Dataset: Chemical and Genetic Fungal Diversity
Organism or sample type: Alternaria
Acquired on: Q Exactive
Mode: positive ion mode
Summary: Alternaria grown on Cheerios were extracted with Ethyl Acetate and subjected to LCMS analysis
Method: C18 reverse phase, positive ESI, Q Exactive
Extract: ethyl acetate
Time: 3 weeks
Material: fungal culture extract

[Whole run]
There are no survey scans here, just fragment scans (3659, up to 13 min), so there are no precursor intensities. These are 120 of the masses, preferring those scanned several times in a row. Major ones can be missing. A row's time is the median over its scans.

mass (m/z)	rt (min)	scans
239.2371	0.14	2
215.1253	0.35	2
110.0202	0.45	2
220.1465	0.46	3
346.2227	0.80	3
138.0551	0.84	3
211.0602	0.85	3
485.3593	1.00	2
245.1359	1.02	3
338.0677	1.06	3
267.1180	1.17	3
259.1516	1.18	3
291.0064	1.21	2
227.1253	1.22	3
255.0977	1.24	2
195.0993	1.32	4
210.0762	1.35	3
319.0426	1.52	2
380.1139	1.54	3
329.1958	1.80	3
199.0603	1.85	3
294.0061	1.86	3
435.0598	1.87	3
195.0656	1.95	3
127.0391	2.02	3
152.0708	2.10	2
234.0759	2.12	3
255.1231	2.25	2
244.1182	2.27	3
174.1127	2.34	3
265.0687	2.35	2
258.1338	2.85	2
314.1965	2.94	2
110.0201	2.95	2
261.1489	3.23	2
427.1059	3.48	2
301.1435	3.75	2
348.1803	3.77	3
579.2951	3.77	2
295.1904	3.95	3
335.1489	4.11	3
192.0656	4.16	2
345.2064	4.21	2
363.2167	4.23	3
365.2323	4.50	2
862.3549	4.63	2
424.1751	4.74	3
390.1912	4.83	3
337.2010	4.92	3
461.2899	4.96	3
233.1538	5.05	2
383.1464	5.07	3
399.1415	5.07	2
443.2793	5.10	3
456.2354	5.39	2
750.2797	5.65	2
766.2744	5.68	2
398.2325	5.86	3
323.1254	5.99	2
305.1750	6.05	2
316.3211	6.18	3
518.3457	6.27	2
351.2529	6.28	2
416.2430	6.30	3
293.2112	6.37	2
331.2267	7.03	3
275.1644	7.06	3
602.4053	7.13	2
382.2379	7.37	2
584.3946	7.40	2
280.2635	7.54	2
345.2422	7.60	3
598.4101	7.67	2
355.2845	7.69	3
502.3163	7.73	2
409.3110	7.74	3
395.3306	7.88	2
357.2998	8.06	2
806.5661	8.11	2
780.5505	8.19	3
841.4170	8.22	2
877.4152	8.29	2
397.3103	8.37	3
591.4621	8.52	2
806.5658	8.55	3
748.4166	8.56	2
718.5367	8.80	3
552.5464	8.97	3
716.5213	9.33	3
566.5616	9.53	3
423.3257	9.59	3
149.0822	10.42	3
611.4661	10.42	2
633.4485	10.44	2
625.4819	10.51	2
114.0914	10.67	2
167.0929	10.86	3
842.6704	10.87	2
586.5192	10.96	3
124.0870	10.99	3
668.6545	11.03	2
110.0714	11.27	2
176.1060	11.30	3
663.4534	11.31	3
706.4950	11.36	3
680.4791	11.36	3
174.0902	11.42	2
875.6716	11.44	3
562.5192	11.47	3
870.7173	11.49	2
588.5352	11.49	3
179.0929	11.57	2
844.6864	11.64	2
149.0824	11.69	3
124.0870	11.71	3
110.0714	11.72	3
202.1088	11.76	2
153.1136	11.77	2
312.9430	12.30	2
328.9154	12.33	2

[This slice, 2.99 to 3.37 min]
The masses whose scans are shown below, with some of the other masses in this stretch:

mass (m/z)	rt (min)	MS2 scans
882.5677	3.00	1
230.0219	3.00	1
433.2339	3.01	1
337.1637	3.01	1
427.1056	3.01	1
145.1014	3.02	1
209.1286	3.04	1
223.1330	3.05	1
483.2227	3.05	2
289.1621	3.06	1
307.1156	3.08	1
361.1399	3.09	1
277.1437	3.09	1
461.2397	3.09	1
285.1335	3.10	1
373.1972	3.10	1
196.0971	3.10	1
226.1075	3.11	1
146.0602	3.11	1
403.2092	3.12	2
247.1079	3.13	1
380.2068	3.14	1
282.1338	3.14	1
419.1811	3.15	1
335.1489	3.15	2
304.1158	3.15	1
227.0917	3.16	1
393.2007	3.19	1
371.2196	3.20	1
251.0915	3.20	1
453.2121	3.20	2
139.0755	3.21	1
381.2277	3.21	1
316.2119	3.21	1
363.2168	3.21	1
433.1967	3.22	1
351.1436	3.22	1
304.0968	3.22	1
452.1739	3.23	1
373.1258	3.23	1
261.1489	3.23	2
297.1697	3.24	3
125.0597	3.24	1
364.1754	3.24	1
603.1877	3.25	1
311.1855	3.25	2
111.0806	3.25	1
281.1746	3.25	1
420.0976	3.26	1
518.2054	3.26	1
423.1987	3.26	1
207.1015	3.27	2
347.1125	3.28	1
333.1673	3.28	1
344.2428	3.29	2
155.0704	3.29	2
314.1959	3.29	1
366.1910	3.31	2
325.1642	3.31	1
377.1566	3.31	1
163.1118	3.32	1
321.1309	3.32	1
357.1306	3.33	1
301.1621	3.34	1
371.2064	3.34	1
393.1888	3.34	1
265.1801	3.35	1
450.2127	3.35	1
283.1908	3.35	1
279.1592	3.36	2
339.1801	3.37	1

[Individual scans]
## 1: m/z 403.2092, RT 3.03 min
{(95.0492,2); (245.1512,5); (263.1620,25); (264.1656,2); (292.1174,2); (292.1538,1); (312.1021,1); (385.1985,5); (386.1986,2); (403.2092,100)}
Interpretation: Ion C21H32NaO6+, likely [M+Na]+ of C21H32O6; structure open. Confidence 0.95.
Fragment ions: 95.0492 C6H7O+; 245.1512 C14H22NaO2+; 263.1620 C14H24NaO3+; 385.1985 C21H30NaO5+; 403.2092 C21H32NaO6+ precursor

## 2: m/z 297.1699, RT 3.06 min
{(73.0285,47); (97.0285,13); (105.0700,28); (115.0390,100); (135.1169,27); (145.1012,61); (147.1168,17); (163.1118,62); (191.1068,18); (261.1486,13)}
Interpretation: Ion formula C16H25O5+; adduct and structure open. Confidence 0.93.
Fragment ions: 73.0285 C3H5O2+; 97.0285 C5H5O2+; 105.0700 C8H9+; 115.0390 C5H7O3+; 135.1169 C10H15+; 145.1012 C11H13+; 147.1168 C11H15+; 163.1118 C11H15O+; 191.1068 C12H15O2+; 261.1486 C16H21O3+

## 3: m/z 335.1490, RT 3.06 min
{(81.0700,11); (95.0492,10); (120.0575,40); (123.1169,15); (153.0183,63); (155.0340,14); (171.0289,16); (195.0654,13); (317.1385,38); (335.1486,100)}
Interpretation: Ion C18H23O6+, likely [M+H]+ of C18H22O6; structure open. Confidence 0.96.
Fragment ions: 81.0700 C6H9+; 95.0492 C6H7O+; 120.0575 C8H8O+•; 123.1169 C9H15+; 153.0183 C7H5O4+; 155.0340 C7H7O4+; 171.0289 C7H7O5+; 195.0654 C10H11O4+; 317.1385 C18H21O5+; 335.1486 C18H23O6+ precursor

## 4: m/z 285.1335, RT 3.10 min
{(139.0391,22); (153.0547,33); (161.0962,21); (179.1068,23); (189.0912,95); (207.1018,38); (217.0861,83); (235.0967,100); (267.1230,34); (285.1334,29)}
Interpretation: Ion C14H21O6+, likely [M+H]+ of C14H20O6; structure open. Confidence 0.97.
Fragment ions: 139.0391 C7H7O3+; 153.0547 C8H9O3+; 161.0962 C11H13O+; 179.1068 C11H15O2+; 189.0912 C12H13O2+; 207.1018 C12H15O3+; 217.0861 C13H13O3+; 235.0967 C13H15O4+; 267.1230 C14H19O5+; 285.1334 C14H21O6+ precursor

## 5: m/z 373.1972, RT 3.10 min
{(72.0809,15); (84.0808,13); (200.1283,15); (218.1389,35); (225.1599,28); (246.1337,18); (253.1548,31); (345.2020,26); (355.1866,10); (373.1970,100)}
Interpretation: Ion C17H29N2O7+, likely [M+H]+ of C17H28N2O7; structure open. Confidence 0.85.
Fragment ions: 72.0809 C4H10N+; 84.0808 C5H10N+; 200.1283 C10H18NO3+; 218.1389 C10H20NO4+; 225.1599 C12H21N2O2+; 246.1337 C11H20NO5+; 253.1548 C13H21N2O3+; 345.2020 C16H29N2O6+; 355.1866 C17H27N2O6+; 373.1970 C17H29N2O7+ precursor

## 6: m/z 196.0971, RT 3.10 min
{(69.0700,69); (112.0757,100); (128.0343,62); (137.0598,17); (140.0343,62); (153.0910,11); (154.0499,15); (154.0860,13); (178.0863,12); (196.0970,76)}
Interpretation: Ion formula C10H14NO3+; adduct and structure open. Confidence 0.99.
Fragment ions: 69.0700 C5H9+; 112.0757 C6H10NO+; 128.0343 C5H6NO3+; 137.0598 C8H9O2+; 140.0343 C6H6NO3+; 153.0910 C9H13O2+; 154.0499 C7H8NO3+; 154.0860 C8H12NO2+; 178.0863 C10H12NO2+; 196.0970 C10H14NO3+ precursor

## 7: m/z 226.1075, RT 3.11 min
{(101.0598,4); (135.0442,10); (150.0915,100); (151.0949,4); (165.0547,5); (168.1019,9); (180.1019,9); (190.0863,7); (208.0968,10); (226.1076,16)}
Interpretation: Ion C11H16NO4+, likely [M+H]+ of C11H15NO4; structure open. Confidence 0.97.
Fragment ions: 135.0442 C8H7O2+; 150.0915 C9H12NO+; 165.0547 C9H9O3+; 168.1019 C9H14NO2+; 180.1019 C10H14NO2+; 190.0863 C11H12NO2+; 208.0968 C11H14NO3+; 226.1076 C11H16NO4+ precursor

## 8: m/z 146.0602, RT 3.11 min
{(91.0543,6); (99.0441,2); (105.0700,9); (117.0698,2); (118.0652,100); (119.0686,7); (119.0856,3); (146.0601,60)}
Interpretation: Ion formula C9H8NO+; adduct and structure open. Confidence 1.00.
Fragment ions: 91.0543 C7H7+; 118.0652 C8H8N+; 146.0601 C9H8NO+ precursor

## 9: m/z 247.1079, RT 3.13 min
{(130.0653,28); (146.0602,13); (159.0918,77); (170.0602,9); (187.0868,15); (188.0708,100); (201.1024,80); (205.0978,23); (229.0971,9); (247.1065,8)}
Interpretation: Putatively N-Acetyltryptophan (C13H14N2O3, [M+H]+): CC(O)=NC(Cc1c[nH]c2ccccc12)C(=O)O. (Carboxylic acids and derivatives).
Fragment ions: 130.0653 C9H8N+ indolylmethyl (quinolinium); 146.0602 C9H8NO+; 159.0918 C10H11N2+ tryptophan immonium; 170.0602 C11H8NO+; 187.0868 C11H11N2O+; 188.0708 C11H10NO2+; 201.1024 C12H13N2O+; 205.0978 C11H13N2O2+; 229.0971 C13H13N2O2+; 247.1065 C13H15N2O3+ precursor

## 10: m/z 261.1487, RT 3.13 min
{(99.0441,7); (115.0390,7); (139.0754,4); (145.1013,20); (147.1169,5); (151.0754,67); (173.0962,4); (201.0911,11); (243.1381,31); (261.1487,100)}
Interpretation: Ion formula C16H21O3+; adduct and structure open. Confidence 1.00.
Fragment ions: 99.0441 C5H7O2+; 115.0390 C5H7O3+; 139.0754 C8H11O2+; 145.1013 C11H13+; 147.1169 C11H15+; 151.0754 C9H11O2+; 173.0962 C12H13O+; 201.0911 C13H13O2+; 243.1381 C16H19O2+; 261.1487 C16H21O3+ precursor

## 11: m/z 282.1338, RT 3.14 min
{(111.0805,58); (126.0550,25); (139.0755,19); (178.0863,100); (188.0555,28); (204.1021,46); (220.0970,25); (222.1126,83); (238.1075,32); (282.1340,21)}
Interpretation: Ion C14H20NO5+, likely [M+H]+ of C14H19NO5; structure open. Confidence 0.94.
Fragment ions: 111.0805 C7H11O+; 126.0550 C6H8NO2+; 139.0755 C8H11O2+; 178.0863 C10H12NO2+; 188.0555 C7H10NO5+; 204.1021 C12H14NO2+; 220.0970 C12H14NO3+; 222.1126 C12H16NO3+; 238.1075 C12H16NO4+; 282.1340 C14H20NO5+ precursor

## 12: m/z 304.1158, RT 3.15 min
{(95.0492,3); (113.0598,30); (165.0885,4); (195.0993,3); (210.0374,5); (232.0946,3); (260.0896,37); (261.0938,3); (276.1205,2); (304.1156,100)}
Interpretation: Elutes with scan 11, and together they fit one molecule, C14H19NO5, as [M+H]+ there and [M+Na]+ here. That would make the ion C14H19NNaO5+.
Fragment ions: 95.0492 C6H7O+; 113.0598 C6H9O2+; 165.0885 C8H14NaO2+; 195.0993 C9H16NaO3+; 210.0374 C7H9NNaO5+; 232.0946 C11H15NNaO3+; 260.0896 C12H15NNaO4+; 276.1205 C13H19NNaO4+; 304.1156 C14H19NNaO5+ precursor

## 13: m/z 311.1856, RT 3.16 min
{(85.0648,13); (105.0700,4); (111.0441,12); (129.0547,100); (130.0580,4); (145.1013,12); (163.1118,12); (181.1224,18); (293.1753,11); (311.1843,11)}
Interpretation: Ion formula C17H27O5+; adduct and structure open. Confidence 0.94.
Fragment ions: 85.0648 C5H9O+; 105.0700 C8H9+; 111.0441 C6H7O2+; 129.0547 C6H9O3+; 145.1013 C11H13+; 163.1118 C11H15O+; 181.1224 C11H17O2+; 293.1753 C17H25O4+; 311.1843 C17H27O5+ precursor

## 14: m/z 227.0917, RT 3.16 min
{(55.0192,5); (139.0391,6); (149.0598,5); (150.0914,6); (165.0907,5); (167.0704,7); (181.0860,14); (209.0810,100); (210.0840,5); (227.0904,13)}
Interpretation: Ion C11H15O5+, likely [M+H]+ of C11H14O5; structure open. Confidence 1.00. Class: Pyrans.
Fragment ions: 139.0391 C7H7O3+; 149.0598 C9H9O2+; 165.0907 C10H13O2+; 167.0704 C9H11O3+; 181.0860 C10H13O3+; 209.0810 C11H13O4+; 227.0904 C11H15O5+ precursor

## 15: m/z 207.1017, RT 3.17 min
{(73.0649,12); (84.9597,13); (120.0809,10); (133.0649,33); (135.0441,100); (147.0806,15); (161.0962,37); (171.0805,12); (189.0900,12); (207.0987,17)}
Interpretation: Level 4: C12H15O3+.
Fragment ions: 73.0649 C4H9O+; 133.0649 C9H9O+; 135.0441 C8H7O2+; 147.0806 C10H11O+; 161.0962 C11H13O+; 171.0805 C12H11O+

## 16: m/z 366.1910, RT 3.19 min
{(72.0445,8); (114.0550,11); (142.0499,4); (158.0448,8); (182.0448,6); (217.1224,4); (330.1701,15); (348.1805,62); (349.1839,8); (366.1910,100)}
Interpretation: Ion C19H28NO6+, likely [M+H]+ of C19H27NO6; structure open. Confidence 0.86.
Fragment ions: 72.0445 C3H6NO+; 114.0550 C5H8NO2+; 142.0499 C6H8NO3+; 158.0448 C6H8NO4+; 182.0448 C8H8NO4+; 217.1224 C14H17O2+; 330.1701 C19H24NO4+; 348.1805 C19H26NO5+; 366.1910 C19H28NO6+ precursor

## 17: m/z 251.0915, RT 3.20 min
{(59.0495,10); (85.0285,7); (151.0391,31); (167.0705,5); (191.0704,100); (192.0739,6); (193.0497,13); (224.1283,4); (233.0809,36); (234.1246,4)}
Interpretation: Ion C13H15O5+, likely [M+H]+ of C13H14O5; structure open. Confidence 0.98. Class: Benzopyrans.
Candidates for C13H14O5 [M+H]+, with the chance of each: Violacin A, CC(=O)CC1(O)CC(=O)c2c(C)cc(O)cc2O1, p=0.35; CC(=O)C1c2cc(O)cc(O)c2C(=O)CC1(C)O, p=0.04; something else, p=0.61
Fragment ions: 59.0495 C3H7O+; 85.0285 C4H5O2+; 151.0391 C8H7O3+; 167.0705 C9H11O3+; 191.0704 C11H11O3+; 193.0497 C10H9O4+; 233.0809 C13H13O4+

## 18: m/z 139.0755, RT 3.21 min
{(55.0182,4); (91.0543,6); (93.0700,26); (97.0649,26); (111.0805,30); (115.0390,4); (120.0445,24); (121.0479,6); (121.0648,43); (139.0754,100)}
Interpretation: Ion formula C8H11O2+; adduct and structure open. Confidence 1.00.
Fragment ions: 55.0182 C3H3O+; 91.0543 C7H7+; 93.0700 C7H9+; 97.0649 C6H9O+; 111.0805 C7H11O+; 121.0648 C8H9O+; 139.0754 C8H11O2+ precursor

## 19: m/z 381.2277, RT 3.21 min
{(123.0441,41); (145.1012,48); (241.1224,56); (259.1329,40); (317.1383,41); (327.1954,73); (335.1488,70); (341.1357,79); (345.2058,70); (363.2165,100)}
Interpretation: Ion C21H33O6+, likely [M+H]+ of C21H32O6; structure open. Confidence 0.95.
Fragment ions: 123.0441 C7H7O2+; 145.1012 C11H13+; 327.1954 C21H27O3+; 345.2058 C21H29O4+; 363.2165 C21H31O5+

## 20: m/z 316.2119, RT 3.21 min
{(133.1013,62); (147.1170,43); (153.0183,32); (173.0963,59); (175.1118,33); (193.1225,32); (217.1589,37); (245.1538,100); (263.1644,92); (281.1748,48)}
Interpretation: Ion C16H30NO5+, likely [M+NH4]+ of C16H26O5; structure open. Confidence 0.98.
Fragment ions: 133.1013 C10H13+; 147.1170 C11H15+; 153.0183 C7H5O4+; 173.0963 C12H13O+; 217.1589 C15H21O+; 245.1538 C16H21O2+; 263.1644 C16H23O3+; 281.1748 C16H25O4+

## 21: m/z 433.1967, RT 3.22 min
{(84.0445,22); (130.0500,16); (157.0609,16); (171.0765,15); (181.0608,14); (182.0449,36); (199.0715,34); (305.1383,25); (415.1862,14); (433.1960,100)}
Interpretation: Ion C22H29N2O7+, likely [M+H]+ of C22H28N2O7; structure open. Confidence 0.78. Class: Carboxylic acids and derivatives.
Fragment ions: 84.0445 C4H6NO+; 130.0500 C5H8NO3+; 157.0609 C6H9N2O3+; 171.0765 C7H11N2O3+; 181.0608 C8H9N2O3+; 182.0449 C8H8NO4+; 199.0715 C8H11N2O4+; 305.1383 C17H21O5+; 415.1862 C22H27N2O6+; 433.1960 C22H29N2O7+ precursor

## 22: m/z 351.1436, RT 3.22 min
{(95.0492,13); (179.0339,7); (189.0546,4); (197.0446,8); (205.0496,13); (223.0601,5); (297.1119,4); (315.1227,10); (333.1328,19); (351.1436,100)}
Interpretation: Ion C18H23O7+, likely [M+H]+ of C18H22O7; structure open. Confidence 0.92.
Fragment ions: 95.0492 C6H7O+; 179.0339 C9H7O4+; 189.0546 C11H9O3+; 197.0446 C9H9O5+; 205.0496 C11H9O4+; 223.0601 C11H11O5+; 297.1119 C18H17O4+; 315.1227 C18H19O5+; 333.1328 C18H21O6+; 351.1436 C18H23O7+ precursor

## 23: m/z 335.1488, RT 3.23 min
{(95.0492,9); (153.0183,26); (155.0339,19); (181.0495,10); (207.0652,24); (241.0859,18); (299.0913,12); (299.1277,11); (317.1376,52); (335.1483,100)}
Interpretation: Ion formula C18H23O6+; adduct and structure open. Confidence 0.96.
Fragment ions: 95.0492 C6H7O+; 153.0183 C7H5O4+; 155.0339 C7H7O4+; 181.0495 C9H9O4+; 207.0652 C11H11O4+; 241.0859 C15H13O3+; 299.1277 C18H19O4+; 317.1376 C18H21O5+; 335.1483 C18H23O6+ precursor

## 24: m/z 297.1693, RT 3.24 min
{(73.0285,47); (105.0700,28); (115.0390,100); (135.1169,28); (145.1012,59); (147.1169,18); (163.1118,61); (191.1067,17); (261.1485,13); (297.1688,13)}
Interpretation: Ion formula C16H25O5+; adduct and structure open. Confidence 0.93.
Fragment ions: 73.0285 C3H5O2+; 105.0700 C8H9+; 115.0390 C5H7O3+; 135.1169 C10H15+; 145.1012 C11H13+; 147.1169 C11H15+; 163.1118 C11H15O+; 191.1067 C12H15O2+; 261.1485 C16H21O3+; 297.1688 C16H25O5+ precursor

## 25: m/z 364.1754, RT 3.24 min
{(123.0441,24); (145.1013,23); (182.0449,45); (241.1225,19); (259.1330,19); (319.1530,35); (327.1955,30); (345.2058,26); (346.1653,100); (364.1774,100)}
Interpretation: Ion C19H26NO6+, likely [M+H]+ of C19H25NO6; structure open. Confidence 0.80.
Fragment ions: 123.0441 C7H7O2+; 145.1013 C11H13+; 182.0449 C8H8NO4+; 241.1225 C16H17O2+; 259.1330 C16H19O3+; 319.1530 C18H23O5+; 346.1653 C19H24NO5+; 364.1774 C19H26NO6+ precursor

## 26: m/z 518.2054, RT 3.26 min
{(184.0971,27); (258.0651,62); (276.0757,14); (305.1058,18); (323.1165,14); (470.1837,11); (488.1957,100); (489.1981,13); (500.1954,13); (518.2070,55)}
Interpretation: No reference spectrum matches. Formula: undetermined. Neutral losses: H2O to 500.1954, CH2O to 488.1957.

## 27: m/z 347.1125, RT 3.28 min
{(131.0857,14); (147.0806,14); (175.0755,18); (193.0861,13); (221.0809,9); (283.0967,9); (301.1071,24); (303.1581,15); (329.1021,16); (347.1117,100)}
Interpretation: Ion C18H19O7+, likely [M+H]+ of C18H18O7; structure open. Confidence 0.91.
Fragment ions: 131.0857 C10H11+; 147.0806 C10H11O+; 175.0755 C11H11O2+; 193.0861 C11H13O3+; 221.0809 C12H13O4+; 283.0967 C17H15O4+; 301.1071 C17H17O5+; 329.1021 C18H17O6+; 347.1117 C18H19O7+ precursor

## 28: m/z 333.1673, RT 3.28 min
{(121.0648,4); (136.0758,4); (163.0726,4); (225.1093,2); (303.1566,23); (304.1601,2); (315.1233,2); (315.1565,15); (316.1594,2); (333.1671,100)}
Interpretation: Ion formula C17H26NaO5+; adduct and structure open. Another ion of the same compound would help confirm this. Confidence 0.97.
Fragment ions: 121.0648 C8H9O+; 163.0726 C8H12NaO2+; 225.1093 C10H18NaO4+; 303.1566 C16H24NaO4+; 315.1565 C17H24NaO4+; 333.1671 C17H26NaO5+ precursor

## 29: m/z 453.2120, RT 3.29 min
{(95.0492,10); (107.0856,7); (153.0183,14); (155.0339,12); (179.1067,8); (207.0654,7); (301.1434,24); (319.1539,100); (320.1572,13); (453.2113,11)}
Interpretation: Tentative composition C23H33O9+. Confidence 0.60.
Fragment ions: 95.0492 C6H7O+; 107.0856 C8H11+; 153.0183 C7H5O4+; 155.0339 C7H7O4+; 179.1067 C11H15O2+; 207.0654 C11H11O4+; 301.1434 C18H21O4+; 319.1539 C18H23O5+; 453.2113 C23H33O9+ precursor

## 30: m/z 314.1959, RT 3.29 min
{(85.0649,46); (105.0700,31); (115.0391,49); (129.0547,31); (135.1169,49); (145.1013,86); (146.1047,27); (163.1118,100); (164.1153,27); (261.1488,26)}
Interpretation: Ion C16H28NO5+, likely [M+NH4]+ of C16H24O5; structure open. Confidence 0.96.
Fragment ions: 85.0649 C5H9O+; 105.0700 C8H9+; 115.0391 C5H7O3+; 129.0547 C6H9O3+; 135.1169 C10H15+; 145.1013 C11H13+; 163.1118 C11H15O+; 261.1488 C16H21O3+

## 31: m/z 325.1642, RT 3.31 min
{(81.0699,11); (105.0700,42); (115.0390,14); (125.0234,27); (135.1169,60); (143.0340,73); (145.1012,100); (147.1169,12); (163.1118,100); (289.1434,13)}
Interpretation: Ion C17H25O6+, likely [M+H]+ of C17H24O6; structure open. Confidence 0.75.
Fragment ions: 81.0699 C6H9+; 105.0700 C8H9+; 115.0390 C5H7O3+; 125.0234 C6H5O3+; 135.1169 C10H15+; 143.0340 C6H7O4+; 145.1012 C11H13+; 147.1169 C11H15+; 163.1118 C11H15O+; 289.1434 C17H21O4+

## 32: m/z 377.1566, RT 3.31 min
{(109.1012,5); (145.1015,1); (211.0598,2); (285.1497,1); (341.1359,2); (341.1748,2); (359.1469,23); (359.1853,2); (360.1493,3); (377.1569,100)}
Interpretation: Ion C18H26NaO7+, likely [M+Na]+ of C18H26O7; structure open. Confidence 0.93.
Fragment ions: 109.1012 C8H13+; 145.1015 C11H13+; 211.0598 C10H11O5+; 285.1497 C18H21O3+; 359.1469 C18H24NaO6+; 377.1569 C18H26NaO7+ precursor

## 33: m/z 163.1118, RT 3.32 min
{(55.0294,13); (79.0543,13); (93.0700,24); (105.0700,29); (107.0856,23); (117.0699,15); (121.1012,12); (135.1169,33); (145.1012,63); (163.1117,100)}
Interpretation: Ion formula C11H15O+; adduct and structure open. Confidence 1.00.
Fragment ions: 79.0543 C6H7+; 93.0700 C7H9+; 105.0700 C8H9+; 107.0856 C8H11+; 117.0699 C9H9+; 121.1012 C9H13+; 135.1169 C10H15+; 145.1012 C11H13+; 163.1117 C11H15O+ precursor

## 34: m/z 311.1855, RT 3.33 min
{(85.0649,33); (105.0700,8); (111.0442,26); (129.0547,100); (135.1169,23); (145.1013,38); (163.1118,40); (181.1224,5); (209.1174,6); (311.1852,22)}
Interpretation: Ion formula C17H27O5+; adduct and structure open. Confidence 0.99.
Fragment ions: 85.0649 C5H9O+; 105.0700 C8H9+; 111.0442 C6H7O2+; 129.0547 C6H9O3+; 135.1169 C10H15+; 145.1013 C11H13+; 163.1118 C11H15O+; 181.1224 C11H17O2+; 209.1174 C12H17O3+; 311.1852 C17H27O5+ precursor

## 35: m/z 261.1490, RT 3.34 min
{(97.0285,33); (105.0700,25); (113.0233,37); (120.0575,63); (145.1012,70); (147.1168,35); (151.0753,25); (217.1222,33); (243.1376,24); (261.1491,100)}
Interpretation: Comes out with scan 30, and the two masses fit one molecule, C16H24O5, as [M+NH4]+ there and [M+H-2H2O]+ here. The ion is then C16H21O3+.
Fragment ions: 97.0285 C5H5O2+; 105.0700 C8H9+; 113.0233 C5H5O3+; 120.0575 C8H8O+•; 145.1012 C11H13+; 147.1168 C11H15+; 151.0753 C9H11O2+; 217.1222 C14H17O2+; 243.1376 C16H19O2+; 261.1491 C16H21O3+ precursor

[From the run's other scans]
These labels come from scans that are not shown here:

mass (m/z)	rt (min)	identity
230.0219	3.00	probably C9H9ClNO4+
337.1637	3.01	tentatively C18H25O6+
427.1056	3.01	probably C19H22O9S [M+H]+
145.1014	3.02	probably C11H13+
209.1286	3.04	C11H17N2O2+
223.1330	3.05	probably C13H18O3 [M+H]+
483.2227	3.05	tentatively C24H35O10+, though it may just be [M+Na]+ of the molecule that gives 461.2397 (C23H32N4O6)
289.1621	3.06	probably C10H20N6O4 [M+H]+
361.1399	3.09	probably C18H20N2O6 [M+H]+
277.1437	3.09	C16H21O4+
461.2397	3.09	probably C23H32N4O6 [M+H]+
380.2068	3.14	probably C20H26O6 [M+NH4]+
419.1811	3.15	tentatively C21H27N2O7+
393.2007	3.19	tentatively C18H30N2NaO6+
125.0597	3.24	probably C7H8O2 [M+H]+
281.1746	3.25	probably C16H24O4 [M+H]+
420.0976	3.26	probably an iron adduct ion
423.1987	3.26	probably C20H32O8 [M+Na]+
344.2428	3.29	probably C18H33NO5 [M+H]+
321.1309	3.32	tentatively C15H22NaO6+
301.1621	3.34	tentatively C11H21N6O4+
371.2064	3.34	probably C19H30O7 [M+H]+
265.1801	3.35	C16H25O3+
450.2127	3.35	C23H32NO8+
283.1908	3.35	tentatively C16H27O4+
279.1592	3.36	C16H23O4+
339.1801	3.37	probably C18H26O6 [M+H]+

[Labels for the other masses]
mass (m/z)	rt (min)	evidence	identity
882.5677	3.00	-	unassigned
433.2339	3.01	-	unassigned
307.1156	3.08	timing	probably [M+Na]+ of the molecule that gives 285.1335 (C14H20O6)
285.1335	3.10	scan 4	probably C14H20O6 [M+H]+
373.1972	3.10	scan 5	probably C17H28N2O7 [M+H]+
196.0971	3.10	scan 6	C10H14NO3+
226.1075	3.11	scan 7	probably C11H15NO4 [M+H]+
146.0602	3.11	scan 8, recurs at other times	C9H8NO+ (perhaps background, or a peak's tail)
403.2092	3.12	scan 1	probably C21H32O6 [M+Na]+
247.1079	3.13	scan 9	putatively N-Acetyltryptophan, C13H14N2O3 [M+H]+
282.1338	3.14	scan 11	probably C14H19NO5 [M+H]+
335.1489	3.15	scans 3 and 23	probably C18H22O6 [M+H]+
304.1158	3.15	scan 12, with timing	probably [M+Na]+ of the molecule that gives 282.1338 (C14H19NO5)
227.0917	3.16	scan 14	probably C11H14O5 [M+H]+
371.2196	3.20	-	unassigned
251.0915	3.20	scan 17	probably C13H14O5 [M+H]+
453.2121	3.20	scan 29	tentatively C23H33O9+
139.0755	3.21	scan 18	C8H11O2+
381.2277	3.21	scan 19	probably C21H32O6 [M+H]+
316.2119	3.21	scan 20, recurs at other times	probably C16H26O5 [M+NH4]+ (perhaps background, or a peak's tail)
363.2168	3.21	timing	probably [M+H-H2O]+ of the molecule that gives 381.2277 (C21H32O6)
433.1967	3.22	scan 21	probably C22H28N2O7 [M+H]+
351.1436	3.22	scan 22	probably C18H22O7 [M+H]+
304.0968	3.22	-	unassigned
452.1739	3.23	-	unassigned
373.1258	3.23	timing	probably [M+Na]+ of the molecule that gives 351.1436 (C18H22O7)
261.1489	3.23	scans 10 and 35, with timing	probably [M+H-2H2O]+ of the molecule that gives 314.1959 (C16H24O5)
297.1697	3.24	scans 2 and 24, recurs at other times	C16H25O5+ (perhaps background, or a peak's tail)
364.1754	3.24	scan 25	probably C19H25NO6 [M+H]+
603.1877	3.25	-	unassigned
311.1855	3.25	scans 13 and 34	C17H27O5+
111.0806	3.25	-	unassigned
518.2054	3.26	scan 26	unassigned
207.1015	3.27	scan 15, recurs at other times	C12H15O3+ (perhaps background, or a peak's tail)
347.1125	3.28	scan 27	probably C18H18O7 [M+H]+
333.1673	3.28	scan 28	probably C17H26NaO5+
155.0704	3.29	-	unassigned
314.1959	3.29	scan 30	probably C16H24O5 [M+NH4]+
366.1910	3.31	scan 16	probably C19H27NO6 [M+H]+
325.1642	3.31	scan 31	probably C17H24O6 [M+H]+
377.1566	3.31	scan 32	probably C18H26O7 [M+Na]+
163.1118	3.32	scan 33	C11H15O+
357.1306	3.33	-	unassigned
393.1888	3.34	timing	probably [M+Na]+ of the molecule that gives 371.2064 (C19H30O7)

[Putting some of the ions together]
- At 3.10 min, 2 masses probably come from one molecule, C14H20O6: 285.1335 [M+H]+ and 307.1156 [M+Na]+.
- At 3.14 min, 2 masses probably come from one molecule, C14H19NO5: 282.1338 [M+H]+ and 304.1158 [M+Na]+.
- At 3.21 min, 2 masses probably come from one molecule, C21H32O6: 381.2277 [M+H]+ and 363.2168 [M+H-H2O]+.
- At 3.22 min, 2 masses probably come from one molecule, C18H22O7: 351.1436 [M+H]+ and 373.1258 [M+Na]+.
- At 3.29 min, 2 masses probably come from one molecule, C16H24O5: 314.1959 [M+NH4]+ and 261.1489 [M+H-2H2O]+.
- At 3.34 min, 2 masses probably come from one molecule, C19H30O7: 371.2064 [M+H]+ and 393.1888 [M+Na]+.